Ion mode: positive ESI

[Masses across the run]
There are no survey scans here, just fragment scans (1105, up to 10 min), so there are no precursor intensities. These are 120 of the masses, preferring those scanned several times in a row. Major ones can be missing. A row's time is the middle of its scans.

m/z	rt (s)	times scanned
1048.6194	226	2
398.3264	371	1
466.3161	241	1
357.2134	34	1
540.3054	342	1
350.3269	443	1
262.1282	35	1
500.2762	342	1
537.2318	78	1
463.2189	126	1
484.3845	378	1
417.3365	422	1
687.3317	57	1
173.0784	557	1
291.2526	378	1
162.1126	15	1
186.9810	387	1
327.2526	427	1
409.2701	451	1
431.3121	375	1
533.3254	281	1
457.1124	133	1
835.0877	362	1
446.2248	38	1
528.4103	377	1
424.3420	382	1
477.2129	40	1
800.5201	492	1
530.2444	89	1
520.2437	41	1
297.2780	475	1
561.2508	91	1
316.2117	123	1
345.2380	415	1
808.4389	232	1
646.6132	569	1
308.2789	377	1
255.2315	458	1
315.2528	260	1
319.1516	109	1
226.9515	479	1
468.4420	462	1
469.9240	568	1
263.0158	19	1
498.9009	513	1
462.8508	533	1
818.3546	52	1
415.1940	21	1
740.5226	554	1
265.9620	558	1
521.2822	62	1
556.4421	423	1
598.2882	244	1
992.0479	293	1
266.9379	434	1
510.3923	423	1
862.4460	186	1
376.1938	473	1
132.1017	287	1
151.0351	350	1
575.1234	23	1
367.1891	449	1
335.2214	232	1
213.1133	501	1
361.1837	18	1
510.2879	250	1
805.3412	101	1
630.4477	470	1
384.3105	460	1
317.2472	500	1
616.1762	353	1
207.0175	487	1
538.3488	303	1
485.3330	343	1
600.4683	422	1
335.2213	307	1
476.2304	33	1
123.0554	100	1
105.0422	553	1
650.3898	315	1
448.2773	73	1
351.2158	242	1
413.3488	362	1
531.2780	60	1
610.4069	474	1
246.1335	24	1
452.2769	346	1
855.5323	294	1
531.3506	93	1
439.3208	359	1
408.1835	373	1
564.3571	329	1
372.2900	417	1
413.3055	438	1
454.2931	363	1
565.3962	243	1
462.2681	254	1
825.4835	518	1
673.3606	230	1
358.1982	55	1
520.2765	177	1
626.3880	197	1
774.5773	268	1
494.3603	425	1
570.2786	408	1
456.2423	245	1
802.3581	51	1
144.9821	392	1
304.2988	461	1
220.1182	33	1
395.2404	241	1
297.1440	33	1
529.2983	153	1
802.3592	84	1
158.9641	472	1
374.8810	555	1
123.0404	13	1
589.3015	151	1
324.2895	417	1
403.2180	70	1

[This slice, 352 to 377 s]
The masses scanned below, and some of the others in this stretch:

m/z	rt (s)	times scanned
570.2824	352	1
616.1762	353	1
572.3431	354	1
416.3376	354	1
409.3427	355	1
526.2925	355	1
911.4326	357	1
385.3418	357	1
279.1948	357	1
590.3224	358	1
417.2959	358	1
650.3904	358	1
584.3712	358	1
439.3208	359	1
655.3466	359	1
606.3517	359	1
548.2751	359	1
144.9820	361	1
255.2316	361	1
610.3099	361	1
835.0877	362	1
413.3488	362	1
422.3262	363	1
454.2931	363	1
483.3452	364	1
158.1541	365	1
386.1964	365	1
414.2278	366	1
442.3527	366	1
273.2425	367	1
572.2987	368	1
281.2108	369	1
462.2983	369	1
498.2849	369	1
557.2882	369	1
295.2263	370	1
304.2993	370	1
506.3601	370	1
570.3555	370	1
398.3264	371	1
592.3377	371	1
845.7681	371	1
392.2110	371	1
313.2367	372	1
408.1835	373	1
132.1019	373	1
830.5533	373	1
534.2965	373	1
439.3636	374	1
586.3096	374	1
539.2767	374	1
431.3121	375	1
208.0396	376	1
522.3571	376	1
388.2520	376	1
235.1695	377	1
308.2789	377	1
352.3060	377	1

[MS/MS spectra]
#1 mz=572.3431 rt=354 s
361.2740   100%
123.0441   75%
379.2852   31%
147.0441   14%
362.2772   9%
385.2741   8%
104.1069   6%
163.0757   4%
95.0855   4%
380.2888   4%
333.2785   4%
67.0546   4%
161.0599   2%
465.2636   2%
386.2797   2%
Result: Likely formula C29H46O10 ([M+NH4]+, ion C29H50NO10+). Confidence 0.97.
Ranked candidates for C29H46O10 [M+NH4]+: 0.17 O=C(O)CCCCCCCCCCCCCCCCc1cc(O)cc(OC2OC(C(=O)O)C(O)C(O)C2O)c1 (in silico); 0.83 not listed
Peaks: 95.0855 = C7H11+; 123.0441 = C7H7O2+; 147.0441 = C9H7O2+; 163.0757 = C10H11O2+; 361.2740 = C23H37O3+; 379.2852 = C23H39O4+ (C6H11NO6 lost)

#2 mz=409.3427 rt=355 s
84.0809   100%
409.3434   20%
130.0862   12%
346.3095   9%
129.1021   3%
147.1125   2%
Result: Likely formula C24H44N2O3 ([M+H]+, ion C24H45N2O3+). Confidence 0.99. Class: Carboxylic acids and derivatives.
Peaks: 84.0809 = C5H10N+; 130.0862 = C6H12NO2+; 346.3095 = C23H40NO+ (CH5NO2 lost); 409.3434 = C24H45N2O3+ (precursor)

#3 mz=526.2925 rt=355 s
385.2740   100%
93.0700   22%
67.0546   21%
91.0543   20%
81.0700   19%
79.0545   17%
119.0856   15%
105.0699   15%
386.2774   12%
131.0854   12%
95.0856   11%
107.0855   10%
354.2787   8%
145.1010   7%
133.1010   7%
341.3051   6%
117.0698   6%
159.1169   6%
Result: lysophosphatidylethanolamine; LPE 22:6; C27H44NO7P; [M+H]+.
Peaks: 67.0546 = C5H7+; 79.0545 = C6H7+; 81.0700 = C6H9+; 91.0543 = C7H7+; 93.0700 = C7H9+; 95.0856 = C7H11+; 105.0699 = C8H9+; 107.0855 = C8H11+; 117.0698 = C9H9+; 119.0856 = C9H11+; 131.0854 = C10H11+; 133.1010 = C10H13+; 145.1010 = C11H13+; 159.1169 = C12H15+; 341.3051 = C21H41O3+ (C6H4NO4P lost); 385.2740 = C25H37O3+ (C2H8NO4P lost)

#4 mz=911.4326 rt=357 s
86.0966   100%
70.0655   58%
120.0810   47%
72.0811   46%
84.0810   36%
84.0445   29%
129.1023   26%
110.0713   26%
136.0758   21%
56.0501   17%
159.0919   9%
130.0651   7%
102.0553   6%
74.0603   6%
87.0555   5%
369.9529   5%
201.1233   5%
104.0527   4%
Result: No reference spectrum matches. Formula: undetermined. Small ions: 159.0919 C10H11N2+, 136.0758 C8H10NO+, 130.0651 C9H8N+, 129.1023 C6H13N2O+, 120.0810 C8H10N+, 110.0713 C5H8N3+, 102.0553 C4H8NO2+, 86.0966 C5H12N+, 84.0810 C5H10N+, 84.0445 C4H6NO+, 74.0603 C3H8NO+, 72.0811 C4H10N+, 70.0655 C4H8N+, 56.0501 C3H6N+.

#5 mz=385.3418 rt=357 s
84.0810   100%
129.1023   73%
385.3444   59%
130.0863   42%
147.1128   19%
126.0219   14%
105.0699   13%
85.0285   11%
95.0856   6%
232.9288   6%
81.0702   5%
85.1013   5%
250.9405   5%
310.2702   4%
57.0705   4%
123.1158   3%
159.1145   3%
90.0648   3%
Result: [M+H]+, C22H44N2O3, CCCCCCCCCCCCCCCC(=O)NC(CCCCN)C(=O)O, Lys-C16:0 [level 2] Could also be CCCCCCCCCCCCCCCC(=O)NCCCCC(N)C(=O)O. Class: Organic acids and derivatives / Carboxylic acids and derivatives.
Peaks: 57.0705 = C4H9+; 81.0702 = C6H9+; 84.0810 = C5H10N+; 85.1013 = C6H13+; 95.0856 = C7H11+; 129.1023 = C6H13N2O+; 130.0863 = C6H12NO2+; 147.1128 = C6H15N2O2+; 385.3444 = C22H45N2O3+ (precursor)

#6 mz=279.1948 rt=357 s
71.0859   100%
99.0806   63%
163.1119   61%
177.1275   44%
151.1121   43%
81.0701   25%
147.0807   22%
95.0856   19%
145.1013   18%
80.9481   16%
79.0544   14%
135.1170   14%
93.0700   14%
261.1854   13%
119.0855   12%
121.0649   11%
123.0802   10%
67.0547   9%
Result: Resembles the [M+H]+ spectrum of FA 18:3;O (m/z 295.2268); the precursor differs by -CH4. Ion C17H27O3+, neutral C17H26O3. Treat the relationship as a lead only.
Peaks: 67.0547 = C5H7+; 71.0859 = C5H11+; 79.0544 = C6H7+; 81.0701 = C6H9+ (C11H18O3 lost); 93.0700 = C7H9+ (C10H18O3 lost); 95.0856 = C7H11+ (C10H16O3 lost); 99.0806 = C6H11O+ (C11H16O2 lost); 119.0855 = C9H11+ (C8H16O3 lost); 121.0649 = C8H9O+ (C9H18O2 lost); 135.1170 = C10H15+ (C7H12O3 lost); 145.1013 = C11H13+ (C6H14O3 lost); 147.0807 = C10H11O+ (C7H16O2 lost); 151.1121 = C10H15O+ (C7H12O2 lost); 163.1119 = C11H15O+ (C6H12O2 lost); 177.1275 = C12H17O+ (C5H10O2 lost); 261.1854 = C17H25O2+ (H2O lost)

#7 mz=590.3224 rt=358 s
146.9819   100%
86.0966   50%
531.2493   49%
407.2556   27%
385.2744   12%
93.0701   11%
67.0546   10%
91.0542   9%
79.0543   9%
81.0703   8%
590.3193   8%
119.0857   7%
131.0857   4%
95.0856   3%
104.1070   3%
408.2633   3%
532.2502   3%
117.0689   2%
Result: Tentatively the lipid LPC 22:6 (C30H50NO7P, [M+Na]+). Confidence 0.60.
Peaks: 67.0546 = C5H7+; 79.0543 = C6H7+; 81.0703 = C6H9+; 86.0966 = C5H12N+; 91.0542 = C7H7+; 93.0701 = C7H9+; 119.0857 = C9H11+; 146.9819 = C2H5NaO4P+; 385.2744 = C25H37O3+; 531.2493 = C27H41NaO7P+ (C3H9N lost); 590.3193 = C30H50NNaO7P+ (precursor)

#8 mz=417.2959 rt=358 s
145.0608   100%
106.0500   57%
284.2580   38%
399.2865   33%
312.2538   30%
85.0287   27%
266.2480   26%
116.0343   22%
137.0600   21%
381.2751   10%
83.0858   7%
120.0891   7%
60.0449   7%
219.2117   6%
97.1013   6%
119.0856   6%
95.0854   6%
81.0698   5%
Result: Likely formula C21H40N2O6 ([M+H]+, ion C21H41N2O6+). Confidence 0.94. Class: Carboxylic acids and derivatives.
Ranked candidates for C21H40N2O6 [M+H]+: 0.15 CCCCCCCCCCCCCC(O)CC(=O)NCC(=O)NC(CO)C(=O)O (in silico); 0.06 CC(C)CCCCCCCCCCC(O)CC(=O)NCC(=O)NC(CO)C(=O)O (in silico); 0.79 not listed
Peaks: 60.0449 = C2H6NO+; 81.0698 = C6H9+; 83.0858 = C6H11+; 85.0287 = C4H5O2+; 95.0854 = C7H11+; 97.1013 = C7H13+; 106.0500 = C3H8NO3+; 116.0343 = C4H6NO3+; 119.0856 = C9H11+; 137.0600 = C8H9O2+; 145.0608 = C5H9N2O3+; 219.2117 = C16H27+ (C5H14N2O6 lost); 266.2480 = C17H32NO+ (C4H9NO5 lost); 284.2580 = C17H34NO2+ (C4H7NO4 lost); 312.2538 = C18H34NO3+ (C3H7NO3 lost); 381.2751 = C21H37N2O4+ (2 H2O lost); 399.2865 = C21H39N2O5+ (H2O lost)

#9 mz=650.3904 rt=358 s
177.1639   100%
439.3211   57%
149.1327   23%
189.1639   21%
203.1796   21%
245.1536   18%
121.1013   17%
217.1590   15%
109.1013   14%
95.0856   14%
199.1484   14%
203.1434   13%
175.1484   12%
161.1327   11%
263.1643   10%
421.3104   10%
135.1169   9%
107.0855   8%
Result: Likely formula C35H52O10 ([M+NH4]+, ion C35H56NO10+). Confidence 0.90.
Peaks: 95.0856 = C7H11+; 107.0855 = C8H11+; 109.1013 = C8H13+; 121.1013 = C9H13+; 135.1169 = C10H15+; 149.1327 = C11H17+; 161.1327 = C12H17+; 175.1484 = C13H19+; 177.1639 = C13H21+; 189.1639 = C14H21+; 199.1484 = C15H19+; 203.1434 = C14H19O+; 203.1796 = C15H23+; 217.1590 = C15H21O+; 245.1536 = C16H21O2+; 263.1643 = C16H23O3+; 421.3104 = C29H41O2+; 439.3211 = C29H43O3+

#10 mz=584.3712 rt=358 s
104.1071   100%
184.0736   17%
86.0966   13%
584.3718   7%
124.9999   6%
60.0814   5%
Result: Tentative composition C31H55NO7P+. Confidence 0.78. Class: Glycerophospholipids.
Peaks: 60.0814 = C3H10N+; 86.0966 = C5H12N+; 104.1071 = C5H14NO+; 124.9999 = C2H6O4P+; 184.0736 = C5H15NO4P+; 584.3718 = C31H55NO7P+ (precursor)

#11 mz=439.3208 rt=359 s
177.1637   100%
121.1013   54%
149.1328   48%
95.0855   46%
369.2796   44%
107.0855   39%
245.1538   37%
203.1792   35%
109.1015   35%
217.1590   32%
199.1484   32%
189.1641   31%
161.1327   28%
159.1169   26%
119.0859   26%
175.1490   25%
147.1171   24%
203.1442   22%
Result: The ion is C29H43O3+. Confidence 1.00.
Peaks: 95.0855 = C7H11+; 107.0855 = C8H11+; 109.1015 = C8H13+; 119.0859 = C9H11+; 121.1013 = C9H13+; 147.1171 = C11H15+; 149.1328 = C11H17+; 159.1169 = C12H15+; 161.1327 = C12H17+; 175.1490 = C13H19+; 177.1637 = C13H21+; 189.1641 = C14H21+; 199.1484 = C15H19+; 203.1442 = C14H19O+; 203.1792 = C15H23+; 217.1590 = C15H21O+; 245.1538 = C16H21O2+ (C13H22O lost); 369.2796 = C25H37O2+ (C4H6O lost)

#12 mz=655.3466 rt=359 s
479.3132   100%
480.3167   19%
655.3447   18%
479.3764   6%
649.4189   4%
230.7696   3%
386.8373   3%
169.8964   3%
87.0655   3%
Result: Comes out with scan 9, and together they fit one molecule, C35H52O10, as [M+NH4]+ there and [M+Na]+ here. So this ion is probably C35H52NaO10+.
Peaks: 479.3132 = C29H44NaO4+ (C6H8O6 lost); 655.3447 = C35H52NaO10+ (precursor)

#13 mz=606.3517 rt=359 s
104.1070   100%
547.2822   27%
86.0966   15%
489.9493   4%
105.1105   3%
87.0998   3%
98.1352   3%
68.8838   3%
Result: Tentatively the lipid LPC 23:5 (C31H54NO7P, [M+Na]+). Confidence 0.52.
Peaks: 86.0966 = C5H12N+; 104.1070 = C5H14NO+; 547.2822 = C28H45NaO7P+ (C3H9N lost)

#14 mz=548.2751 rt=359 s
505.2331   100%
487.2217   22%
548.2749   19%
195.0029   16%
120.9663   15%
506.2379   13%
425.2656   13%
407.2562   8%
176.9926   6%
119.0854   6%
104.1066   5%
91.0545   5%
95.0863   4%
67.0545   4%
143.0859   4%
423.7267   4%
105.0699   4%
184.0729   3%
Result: Comes out with scan 3, and together they fit one molecule, C27H44NO7P, as [M+H]+ there and [M+Na]+ here. Likely the lipid LPE 22:6 (C27H44NO7P, [M+Na]+). Confidence 0.74.
Peaks: 67.0545 = C5H7+; 91.0545 = C7H7+; 95.0863 = C7H11+; 104.1066 = C5H14NO+; 119.0854 = C9H11+; 176.9926 = C3H7NaO5P+; 195.0029 = C3H9NaO6P+; 487.2217 = C25H37NaO6P+ (C2H7NO lost); 505.2331 = C25H39NaO7P+ (C2H5N lost); 548.2749 = C27H44NNaO7P+ (precursor)

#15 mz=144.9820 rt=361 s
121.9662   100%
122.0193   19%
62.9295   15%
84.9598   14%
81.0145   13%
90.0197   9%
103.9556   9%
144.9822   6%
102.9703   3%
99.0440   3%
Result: Reads as inorganic or metal-containing ion. Confidence 0.80.

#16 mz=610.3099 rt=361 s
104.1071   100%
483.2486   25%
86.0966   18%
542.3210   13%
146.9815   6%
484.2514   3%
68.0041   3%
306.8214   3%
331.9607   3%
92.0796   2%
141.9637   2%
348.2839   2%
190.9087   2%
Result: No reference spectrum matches. Formula: undetermined. Small ions: 104.1071 C5H14NO+, 86.0966 C5H12N+.

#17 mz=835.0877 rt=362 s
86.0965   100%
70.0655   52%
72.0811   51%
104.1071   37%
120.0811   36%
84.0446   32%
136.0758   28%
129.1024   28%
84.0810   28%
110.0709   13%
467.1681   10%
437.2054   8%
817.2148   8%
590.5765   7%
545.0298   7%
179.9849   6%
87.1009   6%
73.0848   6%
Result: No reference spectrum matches. Formula: undetermined. Small ions: 136.0758 C8H10NO+, 129.1024 C6H13N2O+, 120.0811 C8H10N+, 110.0709 C5H8N3+, 104.1071 C5H14NO+, 86.0965 C5H12N+, 84.0810 C5H10N+, 84.0446 C4H6NO+, 72.0811 C4H10N+, 70.0655 C4H8N+.

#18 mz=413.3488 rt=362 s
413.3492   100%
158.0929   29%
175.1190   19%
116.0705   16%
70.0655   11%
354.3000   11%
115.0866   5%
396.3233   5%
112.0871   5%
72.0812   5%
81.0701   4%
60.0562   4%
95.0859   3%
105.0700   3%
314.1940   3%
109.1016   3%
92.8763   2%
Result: C22H44N4O3, seen as [M+H]+. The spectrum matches C16:0 N-Acyl Arginine, CCCCCCCCCCCCCCCC(=O)NC(CCCNC(=N)N)C(=O)O (MSI level 2). Chain isomers are possible.
Peaks: 70.0655 = C4H8N+; 72.0812 = C4H10N+; 81.0701 = C6H9+; 95.0859 = C7H11+; 109.1016 = C8H13+; 112.0871 = C5H10N3+; 115.0866 = C5H11N2O+; 116.0705 = C5H10NO2+; 158.0929 = C6H12N3O2+; 175.1190 = C6H15N4O2+; 354.3000 = C21H40NO3+ (CH5N3 lost); 396.3233 = C22H42N3O3+ (NH3 lost); 413.3492 = C22H45N4O3+ (precursor)

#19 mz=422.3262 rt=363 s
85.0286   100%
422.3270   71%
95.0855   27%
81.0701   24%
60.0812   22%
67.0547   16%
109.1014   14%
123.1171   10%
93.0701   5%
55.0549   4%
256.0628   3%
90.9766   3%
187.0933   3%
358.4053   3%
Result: The ion is C25H44NO4+. Confidence 1.00. Class: Fatty Acyls.
Peaks: 60.0812 = C3H10N+; 67.0547 = C5H7+; 81.0701 = C6H9+; 85.0286 = C4H5O2+; 93.0701 = C7H9+; 95.0855 = C7H11+; 109.1014 = C8H13+; 123.1171 = C9H15+; 422.3270 = C25H44NO4+ (precursor)

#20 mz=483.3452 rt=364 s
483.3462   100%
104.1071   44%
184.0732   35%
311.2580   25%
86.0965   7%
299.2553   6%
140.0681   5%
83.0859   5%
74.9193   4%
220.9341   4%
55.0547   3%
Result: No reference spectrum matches. Formula: undetermined. Small ions: 104.1071 C5H14NO+, 86.0965 C5H12N+, 83.0859 C6H11+, 55.0547 C4H7+.

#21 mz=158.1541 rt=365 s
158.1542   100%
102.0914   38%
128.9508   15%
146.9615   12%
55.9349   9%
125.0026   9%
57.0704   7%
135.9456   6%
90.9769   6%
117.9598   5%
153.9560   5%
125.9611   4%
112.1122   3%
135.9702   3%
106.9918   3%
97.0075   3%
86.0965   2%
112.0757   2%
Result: Likely formula C9H19NO ([M+H]+, ion C9H20NO+).

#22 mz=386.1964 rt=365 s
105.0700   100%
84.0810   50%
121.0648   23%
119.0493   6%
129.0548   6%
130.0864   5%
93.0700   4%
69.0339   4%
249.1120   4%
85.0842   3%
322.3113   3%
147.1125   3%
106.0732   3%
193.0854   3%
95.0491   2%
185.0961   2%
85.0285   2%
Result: Tentative composition C22H28NO5+. Confidence 0.78.
Peaks: 93.0700 = C7H9+; 105.0700 = C8H9+; 119.0493 = C8H7O+; 121.0648 = C8H9O+; 129.0548 = C6H9O3+

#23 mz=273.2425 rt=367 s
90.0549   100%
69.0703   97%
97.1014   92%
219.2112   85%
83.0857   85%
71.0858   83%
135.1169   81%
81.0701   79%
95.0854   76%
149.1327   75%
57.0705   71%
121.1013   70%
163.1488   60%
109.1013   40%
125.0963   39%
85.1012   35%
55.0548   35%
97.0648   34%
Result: Likely formula C16H32O3 ([M+H]+, ion C16H33O3+). Confidence 0.98.
Peaks: 55.0548 = C4H7+; 57.0705 = C4H9+; 69.0703 = C5H9+; 71.0858 = C5H11+; 81.0701 = C6H9+; 83.0857 = C6H11+ (C10H22O3 lost); 85.1012 = C6H13+ (C10H20O3 lost); 95.0854 = C7H11+; 97.0648 = C6H9O+; 97.1014 = C7H13+ (C9H20O3 lost); 109.1013 = C8H13+; 121.1013 = C9H13+; 125.0963 = C8H13O+; 135.1169 = C10H15+; 149.1327 = C11H17+; 219.2112 = C16H27+ (3 H2O lost)

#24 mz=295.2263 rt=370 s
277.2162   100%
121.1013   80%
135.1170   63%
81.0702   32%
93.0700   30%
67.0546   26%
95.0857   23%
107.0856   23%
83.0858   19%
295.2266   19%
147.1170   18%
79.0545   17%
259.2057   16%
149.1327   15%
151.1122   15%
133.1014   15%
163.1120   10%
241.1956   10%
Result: The ion is C18H31O3+. May be an in-source fragment. Confidence 1.00.
Peaks: 67.0546 = C5H7+; 79.0545 = C6H7+; 81.0702 = C6H9+; 83.0858 = C6H11+; 93.0700 = C7H9+; 95.0857 = C7H11+; 107.0856 = C8H11+ (C10H20O3 lost); 121.1013 = C9H13+ (C9H18O3 lost); 133.1014 = C10H13+ (C8H18O3 lost); 135.1170 = C10H15+ (C8H16O3 lost); 147.1170 = C11H15+ (C7H16O3 lost); 149.1327 = C11H17+ (C7H14O3 lost); 151.1122 = C10H15O+ (C8H16O2 lost); 163.1120 = C11H15O+ (C7H16O2 lost); 241.1956 = C18H25+ (3 H2O lost); 259.2057 = C18H27O+ (2 H2O lost); 277.2162 = C18H29O2+ (H2O lost); 295.2266 = C18H31O3+ (precursor)

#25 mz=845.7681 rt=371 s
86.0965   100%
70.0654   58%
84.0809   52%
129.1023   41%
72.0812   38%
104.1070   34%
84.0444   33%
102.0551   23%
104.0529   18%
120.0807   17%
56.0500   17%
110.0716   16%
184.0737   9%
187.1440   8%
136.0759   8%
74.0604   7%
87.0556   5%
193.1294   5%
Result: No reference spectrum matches. Formula: undetermined. Small ions: 136.0759 C8H10NO+, 129.1023 C6H13N2O+, 120.0807 C8H10N+, 104.1070 C5H14NO+, 102.0551 C4H8NO2+, 86.0965 C5H12N+, 84.0809 C5H10N+, 84.0444 C4H6NO+, 74.0604 C3H8NO+, 72.0812 C4H10N+, 70.0654 C4H8N+, 56.0500 C3H6N+.

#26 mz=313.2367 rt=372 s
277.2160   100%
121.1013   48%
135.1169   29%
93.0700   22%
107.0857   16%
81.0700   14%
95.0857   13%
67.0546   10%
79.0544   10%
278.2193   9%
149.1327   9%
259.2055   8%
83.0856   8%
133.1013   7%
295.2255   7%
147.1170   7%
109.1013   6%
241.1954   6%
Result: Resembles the [M+H-H2O]+ spectrum of FA 18:2;O3 (m/z 311.2217); the precursor differs by +H2. That gives C18H33O4+. Most simply two more hydrogens (a reduced form), position undetermined. Treat the relationship as a lead only.
Peaks: 67.0546 = C5H7+; 79.0544 = C6H7+; 81.0700 = C6H9+; 83.0856 = C6H11+; 93.0700 = C7H9+; 95.0857 = C7H11+; 107.0857 = C8H11+; 109.1013 = C8H13+; 121.1013 = C9H13+ (C9H20O4 lost); 133.1013 = C10H13+; 135.1169 = C10H15+ (C8H18O4 lost); 147.1170 = C11H15+; 149.1327 = C11H17+ (C7H16O4 lost); 241.1954 = C18H25+; 259.2055 = C18H27O+ (3 H2O lost); 277.2160 = C18H29O2+ (2 H2O lost)

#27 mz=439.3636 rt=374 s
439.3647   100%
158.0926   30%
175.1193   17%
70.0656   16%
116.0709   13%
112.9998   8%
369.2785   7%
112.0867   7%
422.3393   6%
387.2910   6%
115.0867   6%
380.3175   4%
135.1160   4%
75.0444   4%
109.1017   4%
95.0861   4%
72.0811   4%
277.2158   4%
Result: Tentatively the lipid FA 18:1 amide of arginine (C24H46N4O3, [M+H]+). Confidence 0.50.
Peaks: 70.0656 = C4H8N+; 72.0811 = C4H10N+; 75.0444 = C3H7O2+; 95.0861 = C7H11+; 109.1017 = C8H13+; 112.0867 = C5H10N3+; 115.0867 = C5H11N2O+; 116.0709 = C5H10NO2+; 135.1160 = C10H15+; 158.0926 = C6H12N3O2+; 175.1193 = C6H15N4O2+; 277.2158 = C18H29O2+ (C6H18N4O lost); 380.3175 = C23H42NO3+ (CH5N3 lost); 422.3393 = C24H44N3O3+ (NH3 lost); 439.3647 = C24H47N4O3+ (precursor)

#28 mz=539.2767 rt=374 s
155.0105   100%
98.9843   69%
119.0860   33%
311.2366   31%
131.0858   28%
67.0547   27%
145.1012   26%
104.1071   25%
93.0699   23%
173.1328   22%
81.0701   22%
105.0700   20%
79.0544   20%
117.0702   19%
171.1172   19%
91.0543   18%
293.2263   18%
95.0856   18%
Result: Tentatively the lipid LPG 22:6 (C28H45O9P, [M+H-H2O]+). Another ion of the same compound would help confirm this. Confidence 0.54.
Peaks: 67.0547 = C5H7+; 79.0544 = C6H7+; 81.0701 = C6H9+; 91.0543 = C7H7+; 93.0699 = C7H9+; 95.0856 = C7H11+; 98.9843 = H4O4P+; 105.0700 = C8H9+; 117.0702 = C9H9+; 119.0860 = C9H11+; 131.0858 = C10H11+; 145.1012 = C11H13+; 155.0105 = C3H8O5P+; 171.1172 = C13H15+; 173.1328 = C13H17+; 293.2263 = C22H29+; 311.2366 = C22H31O+

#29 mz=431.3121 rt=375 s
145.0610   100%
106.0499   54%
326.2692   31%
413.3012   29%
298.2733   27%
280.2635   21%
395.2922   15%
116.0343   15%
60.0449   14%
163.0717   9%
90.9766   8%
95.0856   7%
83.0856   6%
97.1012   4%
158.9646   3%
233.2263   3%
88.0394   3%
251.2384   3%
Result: Likely formula C22H42N2O6 ([M+H]+, ion C22H43N2O6+). Confidence 1.00. Class: Carboxylic acids and derivatives.
Peaks: 60.0449 = C2H6NO+; 83.0856 = C6H11+; 95.0856 = C7H11+; 106.0499 = C3H8NO3+; 116.0343 = C4H6NO3+; 145.0610 = C5H9N2O3+; 163.0717 = C5H11N2O4+; 280.2635 = C18H34NO+ (C4H9NO5 lost); 298.2733 = C18H36NO2+ (C4H7NO4 lost); 326.2692 = C19H36NO3+ (C3H7NO3 lost); 395.2922 = C22H39N2O4+ (2 H2O lost); 413.3012 = C22H41N2O5+ (H2O lost)

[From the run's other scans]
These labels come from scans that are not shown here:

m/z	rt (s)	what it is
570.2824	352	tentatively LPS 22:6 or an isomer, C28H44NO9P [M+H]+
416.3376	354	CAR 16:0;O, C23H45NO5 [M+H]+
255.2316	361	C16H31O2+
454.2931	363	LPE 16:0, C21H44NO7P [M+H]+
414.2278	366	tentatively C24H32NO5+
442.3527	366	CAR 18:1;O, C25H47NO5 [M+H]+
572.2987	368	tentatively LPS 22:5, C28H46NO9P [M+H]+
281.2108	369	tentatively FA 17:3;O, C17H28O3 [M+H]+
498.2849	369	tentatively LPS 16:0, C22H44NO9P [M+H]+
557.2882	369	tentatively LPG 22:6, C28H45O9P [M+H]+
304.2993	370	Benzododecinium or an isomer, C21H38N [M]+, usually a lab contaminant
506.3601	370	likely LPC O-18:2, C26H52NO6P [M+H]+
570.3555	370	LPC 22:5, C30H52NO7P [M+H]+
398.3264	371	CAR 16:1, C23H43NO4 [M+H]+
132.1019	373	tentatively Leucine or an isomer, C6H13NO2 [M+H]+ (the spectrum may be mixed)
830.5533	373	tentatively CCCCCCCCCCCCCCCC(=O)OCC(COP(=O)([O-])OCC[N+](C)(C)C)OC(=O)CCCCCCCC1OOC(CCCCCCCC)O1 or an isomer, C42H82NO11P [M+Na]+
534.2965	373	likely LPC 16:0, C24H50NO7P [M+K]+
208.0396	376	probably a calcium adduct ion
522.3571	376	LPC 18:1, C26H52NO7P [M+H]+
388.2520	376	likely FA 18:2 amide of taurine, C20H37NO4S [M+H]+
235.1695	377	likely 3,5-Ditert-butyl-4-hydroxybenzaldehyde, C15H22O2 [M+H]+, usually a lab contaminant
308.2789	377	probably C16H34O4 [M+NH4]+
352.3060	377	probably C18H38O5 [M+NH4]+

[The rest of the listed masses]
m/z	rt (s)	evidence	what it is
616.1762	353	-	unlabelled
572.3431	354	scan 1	probably C29H46O10 [M+NH4]+
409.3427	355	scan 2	probably C24H44N2O3 [M+H]+
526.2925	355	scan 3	LPE 22:6, C27H44NO7P [M+H]+
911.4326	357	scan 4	unlabelled
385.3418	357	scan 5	putatively Lys-C16:0 or an isomer, C22H44N2O3 [M+H]+
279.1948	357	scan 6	probably C17H26O3 [M+H]+
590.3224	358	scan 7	tentatively LPC 22:6, C30H50NO7P [M+Na]+
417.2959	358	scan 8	probably C21H40N2O6 [M+H]+
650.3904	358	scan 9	probably C35H52O10 [M+NH4]+
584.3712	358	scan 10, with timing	probably [M+H]+ of the molecule that gives 606.3517 (tentatively LPC 23:5)
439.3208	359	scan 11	C29H43O3+
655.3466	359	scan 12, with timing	probably [M+Na]+ of the molecule that gives 650.3904 (C35H52O10)
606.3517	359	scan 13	tentatively LPC 23:5, C31H54NO7P [M+Na]+
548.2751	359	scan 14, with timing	probably [M+Na]+ of the molecule that gives 526.2925 (LPE 22:6)
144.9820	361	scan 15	probably an inorganic or metal-containing ion
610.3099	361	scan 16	unlabelled
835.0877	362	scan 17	unlabelled
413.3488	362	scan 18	putatively C16:0 N-Acyl Arginine or an isomer, C22H44N4O3 [M+H]+
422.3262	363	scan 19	C25H44NO4+
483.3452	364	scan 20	unlabelled
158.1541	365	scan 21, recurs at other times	probably C9H19NO [M+H]+ (perhaps background, or a peak's tail)
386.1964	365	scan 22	tentatively C22H28NO5+
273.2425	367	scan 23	probably C16H32O3 [M+H]+
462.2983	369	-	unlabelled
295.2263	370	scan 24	C18H31O3+
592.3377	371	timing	probably [M+Na]+ of the molecule that gives 570.3555 (LPC 22:5)
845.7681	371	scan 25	unlabelled
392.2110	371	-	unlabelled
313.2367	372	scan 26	C18H33O4+
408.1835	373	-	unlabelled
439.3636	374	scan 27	tentatively FA 18:1 amide of arginine, C24H46N4O3 [M+H]+
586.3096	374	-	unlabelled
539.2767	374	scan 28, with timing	probably [M+H-H2O]+ of the molecule that gives 557.2882 (tentatively LPG 22:6)
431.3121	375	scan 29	probably C22H42N2O6 [M+H]+

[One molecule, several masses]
- At 355 s, 2 masses probably come from one molecule, LPE 22:6 (C27H44NO7P): 526.2925 [M+H]+ and 548.2751 [M+Na]+.
- At 358 s, 2 masses probably come from one molecule, C35H52O10: 650.3904 [M+NH4]+ and 655.3466 [M+Na]+.
- At 359 s, 2 masses probably come from one molecule, tentatively LPC 23:5 (C31H54NO7P): 606.3517 [M+Na]+ and 584.3712 [M+H]+.
- At 369 s, 2 masses probably come from one molecule, tentatively LPG 22:6 (C28H45O9P): 557.2882 [M+H]+ and 539.2767 [M+H-H2O]+.
- At 370 s, 2 masses probably come from one molecule, LPC 22:5 (C30H52NO7P): 570.3555 [M+H]+ and 592.3377 [M+Na]+.